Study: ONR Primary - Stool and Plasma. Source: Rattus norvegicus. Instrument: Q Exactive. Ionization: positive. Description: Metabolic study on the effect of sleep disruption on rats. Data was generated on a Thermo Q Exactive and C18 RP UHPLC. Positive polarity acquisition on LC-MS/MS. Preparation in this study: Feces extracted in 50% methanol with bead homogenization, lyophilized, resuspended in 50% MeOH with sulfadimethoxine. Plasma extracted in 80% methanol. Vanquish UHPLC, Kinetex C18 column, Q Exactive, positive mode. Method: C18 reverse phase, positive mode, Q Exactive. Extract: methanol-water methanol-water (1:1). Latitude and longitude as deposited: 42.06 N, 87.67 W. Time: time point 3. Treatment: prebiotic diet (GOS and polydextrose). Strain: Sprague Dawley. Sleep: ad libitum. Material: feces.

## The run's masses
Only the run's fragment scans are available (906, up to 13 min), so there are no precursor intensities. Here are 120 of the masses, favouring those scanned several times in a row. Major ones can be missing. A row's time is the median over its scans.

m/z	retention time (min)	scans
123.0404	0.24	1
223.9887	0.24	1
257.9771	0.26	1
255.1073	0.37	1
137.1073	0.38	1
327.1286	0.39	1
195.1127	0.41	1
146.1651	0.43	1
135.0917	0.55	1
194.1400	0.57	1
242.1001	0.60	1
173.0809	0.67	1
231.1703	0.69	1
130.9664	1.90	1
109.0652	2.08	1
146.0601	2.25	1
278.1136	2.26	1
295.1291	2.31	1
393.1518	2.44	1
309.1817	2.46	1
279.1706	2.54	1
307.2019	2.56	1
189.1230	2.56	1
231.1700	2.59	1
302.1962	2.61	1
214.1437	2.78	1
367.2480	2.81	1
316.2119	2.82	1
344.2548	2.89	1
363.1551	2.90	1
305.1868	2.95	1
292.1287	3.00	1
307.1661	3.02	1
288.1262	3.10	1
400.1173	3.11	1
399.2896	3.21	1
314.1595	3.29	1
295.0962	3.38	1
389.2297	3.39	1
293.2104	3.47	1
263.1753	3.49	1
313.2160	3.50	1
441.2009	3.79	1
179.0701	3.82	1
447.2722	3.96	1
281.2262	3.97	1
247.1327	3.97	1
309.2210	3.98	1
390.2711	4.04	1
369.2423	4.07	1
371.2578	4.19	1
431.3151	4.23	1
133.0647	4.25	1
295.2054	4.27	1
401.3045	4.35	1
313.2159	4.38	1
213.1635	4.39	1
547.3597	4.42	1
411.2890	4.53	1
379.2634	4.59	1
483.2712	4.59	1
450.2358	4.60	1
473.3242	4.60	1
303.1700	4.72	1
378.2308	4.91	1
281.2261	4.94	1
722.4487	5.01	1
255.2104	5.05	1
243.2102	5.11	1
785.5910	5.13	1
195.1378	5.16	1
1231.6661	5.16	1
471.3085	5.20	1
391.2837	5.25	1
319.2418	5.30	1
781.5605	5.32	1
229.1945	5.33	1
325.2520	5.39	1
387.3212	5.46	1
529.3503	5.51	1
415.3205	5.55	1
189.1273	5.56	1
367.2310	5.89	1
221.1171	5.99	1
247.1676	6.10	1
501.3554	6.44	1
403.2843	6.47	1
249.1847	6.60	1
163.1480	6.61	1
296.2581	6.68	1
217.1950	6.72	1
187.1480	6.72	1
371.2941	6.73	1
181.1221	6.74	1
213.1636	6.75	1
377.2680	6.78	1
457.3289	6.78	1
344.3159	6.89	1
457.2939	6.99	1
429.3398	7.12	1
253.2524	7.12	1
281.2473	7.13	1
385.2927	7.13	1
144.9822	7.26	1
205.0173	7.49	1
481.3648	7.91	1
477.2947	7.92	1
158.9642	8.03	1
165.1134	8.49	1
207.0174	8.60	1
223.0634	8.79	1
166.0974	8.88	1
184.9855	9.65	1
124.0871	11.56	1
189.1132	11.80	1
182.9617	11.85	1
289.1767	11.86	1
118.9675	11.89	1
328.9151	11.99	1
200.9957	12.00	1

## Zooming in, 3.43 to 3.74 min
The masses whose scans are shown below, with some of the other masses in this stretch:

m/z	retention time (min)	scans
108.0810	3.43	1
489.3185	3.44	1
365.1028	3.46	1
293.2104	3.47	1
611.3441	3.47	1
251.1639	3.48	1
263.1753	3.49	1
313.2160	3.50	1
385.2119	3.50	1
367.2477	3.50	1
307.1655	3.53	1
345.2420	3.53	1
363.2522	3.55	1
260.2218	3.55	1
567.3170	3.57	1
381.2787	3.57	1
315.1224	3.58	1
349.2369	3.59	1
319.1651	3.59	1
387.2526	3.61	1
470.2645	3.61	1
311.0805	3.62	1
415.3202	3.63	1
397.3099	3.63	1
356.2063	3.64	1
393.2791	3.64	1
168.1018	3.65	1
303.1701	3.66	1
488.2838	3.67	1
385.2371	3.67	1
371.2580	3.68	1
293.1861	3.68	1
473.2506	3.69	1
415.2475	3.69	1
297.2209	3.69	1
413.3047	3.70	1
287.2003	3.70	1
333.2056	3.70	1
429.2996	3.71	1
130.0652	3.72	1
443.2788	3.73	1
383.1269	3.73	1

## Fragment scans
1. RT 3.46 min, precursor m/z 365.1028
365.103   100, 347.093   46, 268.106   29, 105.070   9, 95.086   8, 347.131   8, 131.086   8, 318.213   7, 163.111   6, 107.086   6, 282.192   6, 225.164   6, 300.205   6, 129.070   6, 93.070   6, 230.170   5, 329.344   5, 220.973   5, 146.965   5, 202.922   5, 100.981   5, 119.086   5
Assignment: Tentative composition C16H20F3O4S+.

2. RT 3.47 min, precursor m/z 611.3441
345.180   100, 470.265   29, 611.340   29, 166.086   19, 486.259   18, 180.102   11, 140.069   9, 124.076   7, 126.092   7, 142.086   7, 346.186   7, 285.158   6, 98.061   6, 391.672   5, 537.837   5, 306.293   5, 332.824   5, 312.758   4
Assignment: C33H47N4O7+; most likely C33H46N4O7 as [M+H]+. No structure assigned. Estimated probability 0.86. Class: Tetrapyrroles and derivatives.
Structure candidates for C33H46N4O7 [M+H]+, most likely first:
- CCC1C(C=C2NC(Cc3[nH]c(CC4NC(=O)C(C(C)O)=C4C)c(C)c3CCC(=O)O)=C(CCC(=O)O)C2C)NC(=O)C1C, p=0.09
- CCC1C(CC2=NC(Cc3[nH]c(CC4NC(=O)C(CCO)=C4C)c(C)c3CCC(=O)O)C(CCC(=O)O)=C2C)NC(=O)C1C (in silico), p=0.07
- CCC1=C(C)C(Cc2[nH]c(Cc3[nH]c(CC4NC(=O)C(C)C4CCO)c(C)c3CCC(=O)O)c(CCC(=O)O)c2C)NC1=O (in silico), p=0.04
- other, p=0.80
Assigned peaks:
- 98.061 C5H8NO+
- 124.076 C7H10NO+
- 126.092 C7H12NO+
- 142.086 C7H12NO2+
- 166.086 C9H12NO2+
- 180.102 C10H14NO2+
- 345.180 C16H27NO7+•
- 470.265 C26H36N3O5+ (C7H11NO2 lost)
- 611.340 precursor

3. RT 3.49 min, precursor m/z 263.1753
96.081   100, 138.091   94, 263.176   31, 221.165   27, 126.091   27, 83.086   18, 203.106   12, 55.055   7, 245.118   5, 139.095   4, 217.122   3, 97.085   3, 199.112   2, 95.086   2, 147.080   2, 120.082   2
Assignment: Tentative composition C15H23N2O2+. Estimated probability 0.58.
Assigned peaks:
- 55.055 C4H7+
- 83.086 C6H11+ (C9H12N2O2 lost)
- 96.081 C6H10N+ (C9H13NO2 lost)
- 126.091 C7H12NO+ (C8H11NO lost)
- 138.091 C8H12NO+ (C7H11NO lost)
- 203.106 C13H15O2+ (C2H8N2 lost)
- 221.165 C13H21N2O+ (C2H2O lost)
- 263.176 precursor

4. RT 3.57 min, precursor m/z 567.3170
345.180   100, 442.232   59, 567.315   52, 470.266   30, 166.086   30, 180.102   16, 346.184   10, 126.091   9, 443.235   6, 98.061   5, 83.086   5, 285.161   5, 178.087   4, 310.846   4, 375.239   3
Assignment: Fragments with one fitting formula: 126.091 C7H12NO+, 98.061 C5H8NO+.

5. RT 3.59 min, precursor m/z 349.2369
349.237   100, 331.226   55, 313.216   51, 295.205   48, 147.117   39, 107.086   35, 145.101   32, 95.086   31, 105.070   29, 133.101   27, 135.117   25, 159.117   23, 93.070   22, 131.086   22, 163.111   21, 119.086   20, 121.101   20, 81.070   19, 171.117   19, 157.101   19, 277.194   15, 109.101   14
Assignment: [M+H]+ of C21H32O4; a weak lead is Alfadolone, CC12CC(=O)C3C(CCC4CC(O)CCC43C)C1CCC2C(=O)CO or something close to it. Estimated probability 0.69. Class: Steroids and steroid derivatives.
Structure candidates for C21H32O4 [M+H]+, most likely first:
- Alfadolone, CC12CC(=O)C3C(CCC4CC(O)CCC43C)C1CCC2C(=O)CO, p=0.30
- CC(=O)C1(O)CCC2C3CCC4CC(O)CCC4(C)C3C(=O)CC21C, p=0.20
- CC(=O)C1CCC2C3CCC4CC(O)C(O)CC4(C)C3C(=O)CC12C, p=0.07
- other, p=0.43
Assigned peaks:
- 81.070 C6H9+
- 93.070 C7H9+
- 95.086 C7H11+
- 105.070 C8H9+
- 107.086 C8H11+
- 109.101 C8H13+
- 119.086 C9H11+
- 121.101 C9H13+
- 131.086 C10H11+
- 133.101 C10H13+
- 135.117 C10H15+
- 145.101 C11H13+
- 147.117 C11H15+
- 157.101 C12H13+ (C9H20O4 lost)
- 159.117 C12H15+ (C9H18O4 lost)
- 163.111 C11H15O+ (C10H18O3 lost)
- 171.117 C13H15+ (C8H18O4 lost)
- 295.205 C21H27O+ (3 H2O lost)
- 313.216 C21H29O2+ (2 H2O lost)
- 331.226 C21H31O3+ (H2O lost)
- 349.237 precursor

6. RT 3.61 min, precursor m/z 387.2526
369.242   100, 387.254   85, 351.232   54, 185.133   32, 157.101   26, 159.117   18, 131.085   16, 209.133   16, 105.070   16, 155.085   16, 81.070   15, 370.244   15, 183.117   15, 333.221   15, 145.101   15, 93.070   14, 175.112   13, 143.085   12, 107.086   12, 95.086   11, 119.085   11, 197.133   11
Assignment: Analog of Carda-5,20(22)-dienolide, 3,14-dihydroxy-, (3beta,9xi)- (CC12CCC(O)CC1=CCC1C2CCC2(C)C(C3=CC(=O)OC3)CCC12O); mass difference +14.0157, +CH2. Formula C24H34O4, [M+H]+. The formula is firmer than the structure.
Assigned peaks:
- 81.070 C6H9+
- 93.070 C7H9+
- 95.086 C7H11+
- 105.070 C8H9+
- 107.086 C8H11+
- 119.085 C9H11+
- 131.085 C10H11+
- 143.085 C11H11+
- 145.101 C11H13+
- 155.085 C12H11+
- 157.101 C12H13+
- 159.117 C12H15+
- 183.117 C14H15+
- 185.133 C14H17+
- 197.133 C15H17+ (C9H18O4 lost)
- 209.133 C16H17+ (C8H18O4 lost)
- 333.221 C24H29O+ (3 H2O lost)
- 351.232 C24H31O2+ (2 H2O lost)
- 369.242 C24H33O3+ (H2O lost)
- 387.254 precursor

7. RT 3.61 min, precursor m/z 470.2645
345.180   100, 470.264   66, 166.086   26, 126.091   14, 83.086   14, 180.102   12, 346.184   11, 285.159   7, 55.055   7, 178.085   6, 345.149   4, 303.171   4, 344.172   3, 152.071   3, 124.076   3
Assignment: Tentative composition C26H36N3O5+. May be an in-source fragment. Estimated probability 0.81.
Assigned peaks:
- 55.055 C4H7+
- 83.086 C6H11+
- 126.091 C7H12NO+
- 166.086 C9H12NO2+
- 180.102 C10H14NO2+
- 285.159 C17H21N2O2+ (C9H15NO3 lost)
- 345.149 C23H21O3+
- 345.180 C19H25N2O4+ (C7H11NO lost)
- 470.264 precursor

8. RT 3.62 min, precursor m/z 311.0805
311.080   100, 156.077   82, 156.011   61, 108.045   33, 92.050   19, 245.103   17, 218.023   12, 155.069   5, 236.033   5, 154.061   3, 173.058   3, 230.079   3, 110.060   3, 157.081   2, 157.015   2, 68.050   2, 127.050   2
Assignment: [M+H]+ of Sulfadimethoxine (C12H14N4O4S); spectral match. COc1cc(NS(=O)(=O)c2ccc(N)cc2)nc(OC)n1 Could also be Sulfadoxine (COc1ncnc(NS(=O)(=O)c2ccc(N)cc2)c1OC). (Benzenoids > Benzene and substituted derivatives).
Assigned peaks:
- 92.050 C6H6N+
- 108.045 C6H6NO+
- 110.060 C6H8NO+
- 127.050 C5H7N2O2+ (C7H8N2O2S lost)
- 154.061 C6H8N3O2+ (C6H7NO2S lost)
- 156.011 C6H6NO2S+ (C6H9N3O2 lost)
- 156.077 C6H10N3O2+ (C6H5NO2S lost)
- 218.023 C6H8N3O4S+ (C6H7N lost)
- 245.103 C12H13N4O2+ (H2O2S lost)
- 311.080 precursor

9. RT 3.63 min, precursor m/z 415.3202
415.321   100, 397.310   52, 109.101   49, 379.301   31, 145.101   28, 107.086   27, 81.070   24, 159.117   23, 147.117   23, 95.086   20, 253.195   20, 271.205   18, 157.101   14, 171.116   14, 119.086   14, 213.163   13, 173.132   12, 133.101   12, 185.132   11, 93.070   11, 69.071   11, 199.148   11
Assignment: Ion formula C27H43O3+; adduct and structure open. Estimated probability 1.00. Class: Steroids and steroid derivatives.
Assigned peaks:
- 69.071 C5H9+
- 81.070 C6H9+
- 93.070 C7H9+
- 95.086 C7H11+
- 107.086 C8H11+
- 109.101 C8H13+
- 119.086 C9H11+
- 133.101 C10H13+
- 145.101 C11H13+
- 147.117 C11H15+
- 157.101 C12H13+
- 159.117 C12H15+
- 171.116 C13H15+
- 173.132 C13H17+
- 185.132 C14H17+
- 199.148 C15H19+
- 213.163 C16H21+
- 253.195 C19H25+ (C8H18O3 lost)
- 271.205 C19H27O+ (C8H16O2 lost)
- 379.301 C27H39O+ (2 H2O lost)
- 397.310 C27H41O2+ (H2O lost)
- 415.321 precursor

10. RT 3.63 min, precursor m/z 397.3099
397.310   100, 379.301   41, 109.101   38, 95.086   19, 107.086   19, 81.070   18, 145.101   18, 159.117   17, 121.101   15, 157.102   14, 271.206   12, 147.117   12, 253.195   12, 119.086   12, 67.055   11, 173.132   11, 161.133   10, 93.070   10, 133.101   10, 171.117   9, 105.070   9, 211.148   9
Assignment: Ion formula C27H41O2+; adduct and structure open. Estimated probability 0.99. Class: Steroids and steroid derivatives.
Assigned peaks:
- 67.055 C5H7+
- 81.070 C6H9+
- 93.070 C7H9+
- 95.086 C7H11+
- 105.070 C8H9+
- 107.086 C8H11+
- 109.101 C8H13+
- 119.086 C9H11+
- 121.101 C9H13+
- 133.101 C10H13+
- 145.101 C11H13+
- 147.117 C11H15+
- 157.102 C12H13+
- 159.117 C12H15+
- 161.133 C12H17+
- 171.117 C13H15+
- 173.132 C13H17+
- 211.148 C16H19+ (C11H22O2 lost)
- 253.195 C19H25+ (C8H16O2 lost)
- 271.206 C19H27O+ (C8H14O lost)
- 379.301 C27H39O+ (H2O lost)
- 397.310 precursor

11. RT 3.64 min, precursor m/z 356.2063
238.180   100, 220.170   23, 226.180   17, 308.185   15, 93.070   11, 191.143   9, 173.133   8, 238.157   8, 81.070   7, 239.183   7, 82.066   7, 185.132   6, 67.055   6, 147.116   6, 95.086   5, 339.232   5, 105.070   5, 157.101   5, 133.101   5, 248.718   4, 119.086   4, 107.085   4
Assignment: C18H30NO6+; most likely C18H29NO6 as [M+H]+. No structure assigned. Estimated probability 0.70.
Assigned peaks:
- 67.055 C5H7+
- 81.070 C6H9+
- 82.066 C5H8N+
- 93.070 C7H9+
- 95.086 C7H11+
- 105.070 C8H9+
- 107.085 C8H11+
- 119.086 C9H11+
- 133.101 C10H13+
- 147.116 C11H15+
- 157.101 C12H13+
- 173.133 C13H17+ (C5H13NO6 lost)
- 185.132 C14H17+
- 191.143 C13H19O+ (C5H11NO5 lost)
- 220.170 C14H22NO+ (C4H8O5 lost)
- 226.180 C13H24NO2+ (C5H6O4 lost)
- 238.180 C14H24NO2+ (C4H6O4 lost)
- 308.185 C17H26NO4+ (CH4O2 lost)

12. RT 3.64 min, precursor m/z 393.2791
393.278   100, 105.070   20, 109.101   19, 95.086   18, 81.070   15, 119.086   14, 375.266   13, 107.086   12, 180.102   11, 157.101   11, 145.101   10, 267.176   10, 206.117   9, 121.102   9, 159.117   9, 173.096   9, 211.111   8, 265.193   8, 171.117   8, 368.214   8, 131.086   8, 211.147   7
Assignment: Tentative composition C27H37O2+. Estimated probability 0.79.
Assigned peaks:
- 81.070 C6H9+
- 95.086 C7H11+
- 105.070 C8H9+
- 107.086 C8H11+
- 109.101 C8H13+
- 119.086 C9H11+
- 121.102 C9H13+
- 131.086 C10H11+
- 145.101 C11H13+
- 157.101 C12H13+
- 159.117 C12H15+
- 171.117 C13H15+
- 173.096 C12H13O+
- 211.111 C15H15O+ (C12H22O lost)
- 393.278 precursor

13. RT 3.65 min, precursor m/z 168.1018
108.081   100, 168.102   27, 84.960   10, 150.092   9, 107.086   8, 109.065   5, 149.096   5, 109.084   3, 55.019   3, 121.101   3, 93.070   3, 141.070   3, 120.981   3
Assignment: Ion formula C9H14NO2+; adduct and structure open. Estimated probability 1.00.
Assigned peaks:
- 107.086 C8H11+ (CH3NO2 lost)
- 108.081 C7H10N+ (C2H4O2 lost)
- 109.065 C7H9O+ (C2H5NO lost)
- 150.092 C9H12NO+ (H2O lost)
- 168.102 precursor

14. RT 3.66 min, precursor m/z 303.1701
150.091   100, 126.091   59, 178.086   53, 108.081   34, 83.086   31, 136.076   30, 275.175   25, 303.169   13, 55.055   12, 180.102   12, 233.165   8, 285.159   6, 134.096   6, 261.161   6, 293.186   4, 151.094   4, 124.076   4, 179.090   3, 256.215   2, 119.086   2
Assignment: Ion formula C17H23N2O3+; adduct and structure open. Estimated probability 0.99.
Assigned peaks:
- 55.055 C4H7+
- 83.086 C6H11+
- 108.081 C7H10N+ (C10H13NO3 lost)
- 126.091 C7H12NO+ (C10H11NO2 lost)
- 134.096 C9H12N+ (C8H11NO3 lost)
- 136.076 C8H10NO+ (C9H13NO2 lost)
- 150.091 C9H12NO+ (C8H11NO2 lost)
- 178.086 C10H12NO2+ (C7H11NO lost)
- 180.102 C10H14NO2+ (C7H9NO lost)
- 233.165 C14H21N2O+ (C3H2O2 lost)
- 261.161 C15H21N2O2+ (C2H2O lost)
- 275.175 C16H23N2O2+ (CO lost)
- 303.169 precursor

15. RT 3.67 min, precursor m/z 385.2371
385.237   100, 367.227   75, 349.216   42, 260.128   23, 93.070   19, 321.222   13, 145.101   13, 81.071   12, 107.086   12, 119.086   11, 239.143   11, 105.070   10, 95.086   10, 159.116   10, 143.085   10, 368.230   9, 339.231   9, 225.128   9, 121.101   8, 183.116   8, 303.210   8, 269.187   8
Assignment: Ion formula C24H33O4+; adduct and structure open. Estimated probability 1.00. Class: Steroids and steroid derivatives.
Assigned peaks:
- 81.071 C6H9+
- 93.070 C7H9+
- 95.086 C7H11+
- 105.070 C8H9+
- 107.086 C8H11+
- 119.086 C9H11+
- 121.101 C9H13+
- 143.085 C11H11+
- 145.101 C11H13+
- 159.116 C12H15+
- 225.128 C16H17O+ (C8H16O3 lost)
- 239.143 C17H19O+ (C7H14O3 lost)
- 321.222 C23H29O+ (CH2O2 + H2O lost)
- 339.231 C23H31O2+ (CH2O2 lost)
- 349.216 C24H29O2+ (2 H2O lost)
- 367.227 C24H31O3+ (H2O lost)
- 385.237 precursor

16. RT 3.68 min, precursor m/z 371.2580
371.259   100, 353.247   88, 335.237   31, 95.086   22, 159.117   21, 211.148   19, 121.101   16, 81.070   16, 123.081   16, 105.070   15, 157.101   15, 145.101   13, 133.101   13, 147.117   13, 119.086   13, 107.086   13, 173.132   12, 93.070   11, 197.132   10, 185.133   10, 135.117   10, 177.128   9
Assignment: Ion formula C24H35O3+; adduct and structure open. Estimated probability 1.00. Class: Steroids and steroid derivatives.
Assigned peaks:
- 81.070 C6H9+
- 93.070 C7H9+
- 95.086 C7H11+
- 105.070 C8H9+
- 107.086 C8H11+
- 119.086 C9H11+
- 121.101 C9H13+
- 123.081 C8H11O+
- 133.101 C10H13+
- 135.117 C10H15+
- 145.101 C11H13+
- 147.117 C11H15+
- 157.101 C12H13+
- 159.117 C12H15+
- 173.132 C13H17+ (C11H18O3 lost)
- 177.128 C12H17O+ (C12H18O2 lost)
- 185.133 C14H17+ (C10H18O3 lost)
- 197.132 C15H17+ (C9H18O3 lost)
- 211.148 C16H19+ (C8H16O3 lost)
- 335.237 C24H31O+ (2 H2O lost)
- 353.247 C24H33O2+ (H2O lost)
- 371.259 precursor

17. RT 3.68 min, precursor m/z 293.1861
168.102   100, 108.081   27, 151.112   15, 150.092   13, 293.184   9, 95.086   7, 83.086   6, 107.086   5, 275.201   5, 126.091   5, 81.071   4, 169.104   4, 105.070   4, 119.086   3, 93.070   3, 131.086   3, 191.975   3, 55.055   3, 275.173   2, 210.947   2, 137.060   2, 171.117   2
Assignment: Ion formula C16H25N2O3+; adduct and structure open. Estimated probability 0.98.
Assigned peaks:
- 81.071 C6H9+
- 83.086 C6H11+
- 95.086 C7H11+ (C9H14N2O3 lost)
- 107.086 C8H11+ (C8H14N2O3 lost)
- 108.081 C7H10N+ (C9H15NO3 lost)
- 126.091 C7H12NO+ (C9H13NO2 lost)
- 150.092 C9H12NO+ (C7H13NO2 lost)
- 151.112 C10H15O+ (C6H10N2O2 lost)
- 168.102 C9H14NO2+ (C7H11NO lost)
- 293.184 precursor

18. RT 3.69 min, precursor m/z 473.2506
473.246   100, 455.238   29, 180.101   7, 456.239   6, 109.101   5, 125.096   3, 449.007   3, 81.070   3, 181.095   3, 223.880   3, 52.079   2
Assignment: Fragments with one fitting formula: 109.101 C8H13+, 81.070 C6H9+.

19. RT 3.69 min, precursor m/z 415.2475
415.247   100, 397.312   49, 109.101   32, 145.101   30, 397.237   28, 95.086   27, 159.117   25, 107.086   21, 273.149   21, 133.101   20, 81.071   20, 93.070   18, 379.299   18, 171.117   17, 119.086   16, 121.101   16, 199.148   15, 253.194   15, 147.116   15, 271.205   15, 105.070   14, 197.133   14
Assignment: Ion formula C25H35O5+; adduct and structure open. Estimated probability 0.98.
Assigned peaks:
- 81.071 C6H9+
- 93.070 C7H9+
- 95.086 C7H11+
- 105.070 C8H9+
- 107.086 C8H11+
- 109.101 C8H13+
- 119.086 C9H11+
- 121.101 C9H13+
- 133.101 C10H13+
- 145.101 C11H13+
- 147.116 C11H15+
- 159.117 C12H15+
- 171.117 C13H15+
- 197.133 C15H17+
- 199.148 C15H19+
- 273.149 C17H21O3+ (C8H14O2 lost)
- 397.237 C25H33O4+ (H2O lost)
- 415.247 precursor

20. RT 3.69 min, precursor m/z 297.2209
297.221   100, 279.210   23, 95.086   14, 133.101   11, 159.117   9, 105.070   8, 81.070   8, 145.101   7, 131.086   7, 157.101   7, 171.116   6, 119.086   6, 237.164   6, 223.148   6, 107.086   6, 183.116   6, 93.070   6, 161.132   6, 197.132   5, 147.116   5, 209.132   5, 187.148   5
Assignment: Ion formula C21H29O+; adduct and structure open. Estimated probability 1.00. Class: Steroids and steroid derivatives.
Structure candidates, most likely first:
- CC(=O)C1CCC2C3=CC=C4C=CCCC4(C)C3CCC12C as [M+H]+, p=0.11
- CC(=O)C1CCC2=C3CC=C4CC(O)CCC4(C)C3CCC21C as [M+H-H2O]+, p=0.09
- CC(=O)C1CCC2C3C=CC4=CCCCC4(C)C3CC(O)C12C as [M+H-H2O]+, p=0.03
- other, p=0.77
Assigned peaks:
- 81.070 C6H9+
- 93.070 C7H9+
- 95.086 C7H11+
- 105.070 C8H9+ (C13H20O lost)
- 107.086 C8H11+ (C13H18O lost)
- 119.086 C9H11+ (C12H18O lost)
- 131.086 C10H11+ (C11H18O lost)
- 133.101 C10H13+ (C11H16O lost)
- 145.101 C11H13+ (C10H16O lost)
- 147.116 C11H15+ (C10H14O lost)
- 157.101 C12H13+ (C9H16O lost)
- 159.117 C12H15+ (C9H14O lost)
- 161.132 C12H17+ (C9H12O lost)
- 171.116 C13H15+ (C8H14O lost)
- 183.116 C14H15+ (C7H14O lost)
- 187.148 C14H19+ (C7H10O lost)
- 197.132 C15H17+ (C6H12O lost)
- 209.132 C16H17+ (C5H12O lost)
- 223.148 C17H19+ (C4H10O lost)
- 237.164 C18H21+ (C3H8O lost)
- 279.210 C21H27+ (H2O lost)
- 297.221 precursor

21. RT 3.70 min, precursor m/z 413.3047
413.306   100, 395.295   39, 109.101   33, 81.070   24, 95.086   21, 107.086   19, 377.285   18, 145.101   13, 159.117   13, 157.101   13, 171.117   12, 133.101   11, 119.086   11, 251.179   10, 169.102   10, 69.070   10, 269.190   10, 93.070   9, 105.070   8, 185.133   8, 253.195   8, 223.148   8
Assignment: Ion formula C27H41O3+; adduct and structure open. Estimated probability 1.00.
Structure candidates, most likely first:
- Calcipotriol, C=C1C(=CC=C2CCCC3(C)C2CCC3C(C)C=CC(O)C2CC2)CC(O)CC1O as [M+H]+, p=0.11
- CC(C)(O)CCC(O)C(C)(O)C1CCC2=C3C=CC4CC(O)C(O)CC4(C)C3CCC21C as [M+H-2H2O]+, p=0.05
- CC(C)(O)CC=CC(C)(O)C1CCC2(O)C3=CCC4CC(O)C(O)CC4(C)C3CCC12C as [M+H-2H2O]+, p=0.04
- other, p=0.80
Assigned peaks:
- 69.070 C5H9+
- 81.070 C6H9+
- 93.070 C7H9+
- 95.086 C7H11+
- 105.070 C8H9+
- 107.086 C8H11+
- 109.101 C8H13+
- 119.086 C9H11+
- 133.101 C10H13+
- 145.101 C11H13+
- 157.101 C12H13+
- 159.117 C12H15+
- 169.102 C13H13+
- 171.117 C13H15+
- 185.133 C14H17+
- 223.148 C17H19+ (C10H22O3 lost)
- 251.179 C19H23+ (C8H18O3 lost)
- 253.195 C19H25+ (C8H16O3 lost)
- 269.190 C19H25O+ (C8H16O2 lost)
- 377.285 C27H37O+ (2 H2O lost)
- 395.295 C27H39O2+ (H2O lost)
- 413.306 precursor

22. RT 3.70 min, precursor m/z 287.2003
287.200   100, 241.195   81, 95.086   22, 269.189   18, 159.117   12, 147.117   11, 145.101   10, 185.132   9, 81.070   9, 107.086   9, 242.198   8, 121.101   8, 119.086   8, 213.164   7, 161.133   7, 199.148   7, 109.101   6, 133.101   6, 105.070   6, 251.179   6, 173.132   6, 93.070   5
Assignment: Ion formula C19H27O2+; adduct and structure open. Estimated probability 1.00.
Assigned peaks:
- 81.070 C6H9+
- 93.070 C7H9+ (C12H18O2 lost)
- 95.086 C7H11+ (C12H16O2 lost)
- 105.070 C8H9+ (C11H18O2 lost)
- 107.086 C8H11+ (C11H16O2 lost)
- 109.101 C8H13+ (C11H14O2 lost)
- 119.086 C9H11+ (C10H16O2 lost)
- 121.101 C9H13+ (C10H14O2 lost)
- 133.101 C10H13+ (C9H14O2 lost)
- 145.101 C11H13+ (C8H14O2 lost)
- 147.117 C11H15+ (C8H12O2 lost)
- 159.117 C12H15+ (C7H12O2 lost)
- 161.133 C12H17+ (C7H10O2 lost)
- 173.132 C13H17+ (C6H10O2 lost)
- 185.132 C14H17+ (C5H10O2 lost)
- 199.148 C15H19+ (C4H8O2 lost)
- 213.164 C16H21+ (C3H6O2 lost)
- 241.195 C18H25+ (CH2O2 lost)
- 269.189 C19H25O+ (H2O lost)
- 287.200 precursor

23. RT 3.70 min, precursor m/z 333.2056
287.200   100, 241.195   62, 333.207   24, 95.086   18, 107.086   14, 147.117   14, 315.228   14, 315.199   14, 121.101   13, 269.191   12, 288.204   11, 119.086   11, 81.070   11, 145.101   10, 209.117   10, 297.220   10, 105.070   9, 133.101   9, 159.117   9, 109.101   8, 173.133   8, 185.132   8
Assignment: C20H29O4+; most likely C20H28O4 as [M+H]+. No structure assigned. Estimated probability 0.74.
Structure candidates for C20H28O4 [M+H]+, most likely first:
- Gibberellin A12, C=C1CC23CC1CCC2C1(C)CCCC(C)(C(=O)O)C1C3C(=O)O, p=0.12
- other, p=0.88
Assigned peaks:
- 81.070 C6H9+
- 95.086 C7H11+
- 105.070 C8H9+
- 107.086 C8H11+
- 109.101 C8H13+
- 119.086 C9H11+
- 121.101 C9H13+
- 133.101 C10H13+
- 145.101 C11H13+ (C9H16O4 lost)
- 147.117 C11H15+ (C9H14O4 lost)
- 159.117 C12H15+ (C8H14O4 lost)
- 173.133 C13H17+ (C7H12O4 lost)
- 185.132 C14H17+ (C6H12O4 lost)
- 209.117 C12H17O3+ (C8H12O lost)
- 241.195 C18H25+ (C2H4O4 lost)
- 269.191 C19H25O+ (CH2O2 + H2O lost)
- 287.200 C19H27O2+ (CH2O2 lost)
- 333.207 precursor

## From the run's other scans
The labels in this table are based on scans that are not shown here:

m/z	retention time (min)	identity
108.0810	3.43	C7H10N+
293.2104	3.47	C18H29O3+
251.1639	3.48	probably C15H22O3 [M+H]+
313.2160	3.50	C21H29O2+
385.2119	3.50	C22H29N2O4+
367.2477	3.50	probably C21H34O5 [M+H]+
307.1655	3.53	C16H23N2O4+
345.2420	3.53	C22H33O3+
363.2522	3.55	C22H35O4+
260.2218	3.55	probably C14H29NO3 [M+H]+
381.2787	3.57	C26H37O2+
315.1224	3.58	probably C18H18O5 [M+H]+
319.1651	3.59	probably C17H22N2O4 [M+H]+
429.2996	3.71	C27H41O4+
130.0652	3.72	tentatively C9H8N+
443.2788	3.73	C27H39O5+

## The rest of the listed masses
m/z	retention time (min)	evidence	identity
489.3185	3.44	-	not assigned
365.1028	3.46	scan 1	tentatively C16H20F3O4S+
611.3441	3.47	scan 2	probably C33H46N4O7 [M+H]+
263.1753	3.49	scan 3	tentatively C15H23N2O2+
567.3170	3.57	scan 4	not assigned
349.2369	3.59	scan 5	tentatively Alfadolone or an isomer, C21H32O4 [M+H]+
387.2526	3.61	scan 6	probably C24H34O4 [M+H]+
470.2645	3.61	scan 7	tentatively C26H36N3O5+
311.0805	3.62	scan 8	putatively Sulfadimethoxine or an isomer, C12H14N4O4S [M+H]+, often an added standard
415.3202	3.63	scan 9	C27H43O3+
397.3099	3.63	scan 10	C27H41O2+
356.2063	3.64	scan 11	probably C18H29NO6 [M+H]+
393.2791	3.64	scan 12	tentatively C27H37O2+
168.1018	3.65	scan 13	C9H14NO2+
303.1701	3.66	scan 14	C17H23N2O3+
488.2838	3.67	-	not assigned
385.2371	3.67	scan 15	C24H33O4+
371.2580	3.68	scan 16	C24H35O3+
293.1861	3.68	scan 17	C16H25N2O3+
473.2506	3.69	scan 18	not assigned
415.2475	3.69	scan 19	C25H35O5+
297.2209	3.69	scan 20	C21H29O+
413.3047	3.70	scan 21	C27H41O3+
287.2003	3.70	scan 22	C19H27O2+
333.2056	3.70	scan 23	probably C20H28O4 [M+H]+
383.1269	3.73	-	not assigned